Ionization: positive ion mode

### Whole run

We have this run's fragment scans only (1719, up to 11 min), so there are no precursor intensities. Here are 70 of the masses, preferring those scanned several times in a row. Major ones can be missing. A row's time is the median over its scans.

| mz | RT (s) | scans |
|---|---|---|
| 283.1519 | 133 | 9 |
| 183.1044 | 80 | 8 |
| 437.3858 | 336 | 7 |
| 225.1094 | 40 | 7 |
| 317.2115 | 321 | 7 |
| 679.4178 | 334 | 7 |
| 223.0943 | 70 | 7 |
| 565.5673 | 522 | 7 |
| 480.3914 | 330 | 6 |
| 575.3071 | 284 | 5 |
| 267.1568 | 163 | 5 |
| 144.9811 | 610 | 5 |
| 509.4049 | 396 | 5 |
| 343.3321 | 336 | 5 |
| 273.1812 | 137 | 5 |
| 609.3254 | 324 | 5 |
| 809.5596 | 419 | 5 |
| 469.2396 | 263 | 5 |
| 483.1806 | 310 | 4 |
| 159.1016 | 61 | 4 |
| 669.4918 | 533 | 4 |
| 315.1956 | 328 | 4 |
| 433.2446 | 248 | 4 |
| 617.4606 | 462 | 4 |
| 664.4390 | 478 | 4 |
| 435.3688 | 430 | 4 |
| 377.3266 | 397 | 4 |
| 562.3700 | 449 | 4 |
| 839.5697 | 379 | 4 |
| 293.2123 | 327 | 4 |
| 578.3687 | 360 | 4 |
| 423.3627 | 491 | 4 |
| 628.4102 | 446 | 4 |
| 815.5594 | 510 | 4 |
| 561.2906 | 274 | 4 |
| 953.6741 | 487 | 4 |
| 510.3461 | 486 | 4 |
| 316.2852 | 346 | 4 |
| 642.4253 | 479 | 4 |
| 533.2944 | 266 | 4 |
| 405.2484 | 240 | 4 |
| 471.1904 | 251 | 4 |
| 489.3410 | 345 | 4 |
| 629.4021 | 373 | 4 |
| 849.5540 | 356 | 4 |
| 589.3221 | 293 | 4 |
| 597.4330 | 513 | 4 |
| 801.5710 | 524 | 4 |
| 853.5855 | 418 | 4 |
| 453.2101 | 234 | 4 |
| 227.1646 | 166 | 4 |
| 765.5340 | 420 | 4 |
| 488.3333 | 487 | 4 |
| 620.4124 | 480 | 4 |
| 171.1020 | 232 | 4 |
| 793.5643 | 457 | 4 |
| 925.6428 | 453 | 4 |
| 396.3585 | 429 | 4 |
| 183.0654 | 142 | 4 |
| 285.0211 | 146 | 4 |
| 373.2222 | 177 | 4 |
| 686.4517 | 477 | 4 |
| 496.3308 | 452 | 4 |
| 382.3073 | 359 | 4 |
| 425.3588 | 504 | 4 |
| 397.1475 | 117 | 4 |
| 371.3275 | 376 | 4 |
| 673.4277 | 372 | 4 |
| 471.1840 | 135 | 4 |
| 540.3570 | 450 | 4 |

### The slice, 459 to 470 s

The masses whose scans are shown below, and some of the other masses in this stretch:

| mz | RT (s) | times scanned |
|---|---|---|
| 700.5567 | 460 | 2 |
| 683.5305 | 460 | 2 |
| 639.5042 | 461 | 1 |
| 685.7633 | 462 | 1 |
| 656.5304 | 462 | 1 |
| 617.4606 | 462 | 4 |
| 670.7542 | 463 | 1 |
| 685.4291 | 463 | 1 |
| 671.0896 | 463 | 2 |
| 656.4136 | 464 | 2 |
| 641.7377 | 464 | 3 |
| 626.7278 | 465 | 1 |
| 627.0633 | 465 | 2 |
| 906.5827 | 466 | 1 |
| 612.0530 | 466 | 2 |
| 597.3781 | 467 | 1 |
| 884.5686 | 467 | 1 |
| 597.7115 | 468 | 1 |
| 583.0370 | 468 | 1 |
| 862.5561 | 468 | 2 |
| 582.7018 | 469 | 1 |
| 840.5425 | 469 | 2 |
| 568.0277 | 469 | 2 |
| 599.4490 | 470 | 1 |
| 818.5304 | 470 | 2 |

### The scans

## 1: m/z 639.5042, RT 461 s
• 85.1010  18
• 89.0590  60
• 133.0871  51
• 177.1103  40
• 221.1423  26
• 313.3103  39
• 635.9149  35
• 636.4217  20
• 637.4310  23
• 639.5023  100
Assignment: C34H71O10+; most likely C34H70O10 as [M+H]+. No structure assigned.

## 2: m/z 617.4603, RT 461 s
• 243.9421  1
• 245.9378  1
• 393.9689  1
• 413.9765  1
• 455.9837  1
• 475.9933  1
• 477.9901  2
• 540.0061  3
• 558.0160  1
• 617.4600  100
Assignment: Best ion formula, uncertain: C32H66NaO9+. Another ion of the same compound would help confirm this.

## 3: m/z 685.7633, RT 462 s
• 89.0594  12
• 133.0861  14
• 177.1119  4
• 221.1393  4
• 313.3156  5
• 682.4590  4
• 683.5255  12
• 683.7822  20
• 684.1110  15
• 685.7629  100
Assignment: By mass alone: 89.0594 C4H9O2+. Possible markers: 89.0594 (polyethylene glycol unit).

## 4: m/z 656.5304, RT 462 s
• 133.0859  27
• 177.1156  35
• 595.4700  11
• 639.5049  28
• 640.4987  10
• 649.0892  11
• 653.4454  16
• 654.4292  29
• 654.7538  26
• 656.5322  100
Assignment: Elutes with scan 1, and the two masses fit one molecule, C34H70O10, as [M+H]+ there and [M+NH4]+ here. The ion is then C34H74NO10+.

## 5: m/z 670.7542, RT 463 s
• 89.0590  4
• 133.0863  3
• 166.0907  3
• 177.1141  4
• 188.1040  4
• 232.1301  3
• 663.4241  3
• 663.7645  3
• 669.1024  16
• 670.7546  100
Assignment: No annotation.

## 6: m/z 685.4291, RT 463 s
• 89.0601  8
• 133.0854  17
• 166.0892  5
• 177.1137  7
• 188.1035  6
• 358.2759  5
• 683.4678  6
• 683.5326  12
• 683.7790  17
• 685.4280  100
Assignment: By mass alone: 89.0601 C4H9O2+. Possible markers: 89.0601 (polyethylene glycol unit).

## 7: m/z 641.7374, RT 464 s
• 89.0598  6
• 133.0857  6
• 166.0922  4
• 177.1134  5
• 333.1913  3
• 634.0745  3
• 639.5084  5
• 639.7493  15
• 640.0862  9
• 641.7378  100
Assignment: By mass alone: 89.0598 C4H9O2+. Possible markers: 89.0598 (polyethylene glycol unit).

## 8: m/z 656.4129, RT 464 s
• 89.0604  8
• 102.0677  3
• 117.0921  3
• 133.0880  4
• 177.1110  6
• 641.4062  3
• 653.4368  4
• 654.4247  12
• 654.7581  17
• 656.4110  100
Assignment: By mass alone: 89.0604 C4H9O2+. Possible markers: 89.0604 (polyethylene glycol unit).

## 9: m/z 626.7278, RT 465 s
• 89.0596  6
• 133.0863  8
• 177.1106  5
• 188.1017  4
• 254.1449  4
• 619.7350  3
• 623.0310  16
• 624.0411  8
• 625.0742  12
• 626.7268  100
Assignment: By mass alone: 89.0596 C4H9O2+. Possible markers: 89.0596 (polyethylene glycol unit).

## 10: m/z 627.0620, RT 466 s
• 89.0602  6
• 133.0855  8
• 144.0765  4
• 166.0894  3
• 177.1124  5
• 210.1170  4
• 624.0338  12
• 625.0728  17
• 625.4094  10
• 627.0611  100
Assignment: By mass alone: 144.0765 C5H10N3O2+, 89.0602 C4H9O2+. Possible markers: 89.0602 (polyethylene glycol unit).

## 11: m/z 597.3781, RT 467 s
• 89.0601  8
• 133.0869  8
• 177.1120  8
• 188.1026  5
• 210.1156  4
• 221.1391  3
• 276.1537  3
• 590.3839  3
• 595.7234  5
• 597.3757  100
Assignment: By mass alone: 89.0601 C4H9O2+. Possible markers: 89.0601 (polyethylene glycol unit).

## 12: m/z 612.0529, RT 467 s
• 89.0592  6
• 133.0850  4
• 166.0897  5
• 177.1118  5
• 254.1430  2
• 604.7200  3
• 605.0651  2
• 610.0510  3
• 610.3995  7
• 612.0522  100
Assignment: By mass alone: 89.0592 C4H9O2+. Possible markers: 89.0592 (polyethylene glycol unit).

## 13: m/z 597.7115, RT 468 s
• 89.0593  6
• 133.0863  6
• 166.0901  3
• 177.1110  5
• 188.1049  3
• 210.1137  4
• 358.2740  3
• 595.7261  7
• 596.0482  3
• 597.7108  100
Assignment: By mass alone: 89.0593 C4H9O2+. Possible markers: 89.0593 (polyethylene glycol unit).

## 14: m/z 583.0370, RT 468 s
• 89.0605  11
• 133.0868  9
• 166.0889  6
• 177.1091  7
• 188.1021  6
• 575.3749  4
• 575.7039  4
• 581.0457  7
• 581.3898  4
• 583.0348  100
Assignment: By mass alone: 89.0605 C4H9O2+. Possible markers: 89.0605 (polyethylene glycol unit).

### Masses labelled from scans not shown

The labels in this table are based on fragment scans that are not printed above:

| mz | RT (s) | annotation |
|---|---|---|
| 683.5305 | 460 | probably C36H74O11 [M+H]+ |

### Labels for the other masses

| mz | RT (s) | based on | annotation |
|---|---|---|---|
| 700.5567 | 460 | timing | probably [M+NH4]+ of the molecule that gives 683.5305 (C36H74O11) |
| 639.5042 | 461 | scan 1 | probably C34H70O10 [M+H]+ |
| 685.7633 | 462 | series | probably a PEG-type polymer or detergent, in a series 44.026 Da apart in neutral mass |
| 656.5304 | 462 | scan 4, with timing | probably [M+NH4]+ of the molecule that gives 639.5042 (C34H70O10) |
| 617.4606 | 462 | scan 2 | tentatively C32H66NaO9+ |
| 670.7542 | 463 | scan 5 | not assigned |
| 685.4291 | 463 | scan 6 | not assigned |
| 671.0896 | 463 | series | probably a PEG-type polymer or detergent, in a series 44.026 Da apart in neutral mass |
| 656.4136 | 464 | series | probably a PEG-type polymer or detergent, in a series 44.026 Da apart in neutral mass |
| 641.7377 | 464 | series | probably a PEG-type polymer or detergent, in a series 44.026 Da apart in neutral mass |
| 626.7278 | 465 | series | probably a PEG-type polymer or detergent, in a series 44.026 Da apart in neutral mass |
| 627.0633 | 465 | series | probably a PEG-type polymer or detergent, in a series 44.026 Da apart in neutral mass |
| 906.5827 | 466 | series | probably a PEG-type polymer or detergent, in a series 44.026 Da apart in neutral mass |
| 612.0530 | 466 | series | probably a PEG-type polymer or detergent, in a series 44.026 Da apart in neutral mass |
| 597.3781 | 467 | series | probably a PEG-type polymer or detergent, in a series 44.026 Da apart in neutral mass |
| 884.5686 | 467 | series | probably a PEG-type polymer or detergent, in a series 44.026 Da apart in neutral mass |
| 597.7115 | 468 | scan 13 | not assigned |
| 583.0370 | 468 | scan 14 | not assigned |
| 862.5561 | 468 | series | probably a PEG-type polymer or detergent, in a series 44.026 Da apart in neutral mass |
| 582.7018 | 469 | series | probably a PEG-type polymer or detergent, in a series 44.026 Da apart in neutral mass |
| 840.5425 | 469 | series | probably a PEG-type polymer or detergent, in a series 44.026 Da apart in neutral mass |
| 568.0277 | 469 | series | probably a PEG-type polymer or detergent, in a series 44.026 Da apart in neutral mass |
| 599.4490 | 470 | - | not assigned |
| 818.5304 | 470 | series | probably a PEG-type polymer or detergent, in a series 44.026 Da apart in neutral mass |

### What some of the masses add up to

- At 460 s, 2 masses probably come from one molecule, C36H74O11: 683.5305 [M+H]+ and 700.5567 [M+NH4]+.
- At 461 s, 2 masses probably come from one molecule, C34H70O10: 639.5042 [M+H]+ and 656.5304 [M+NH4]+.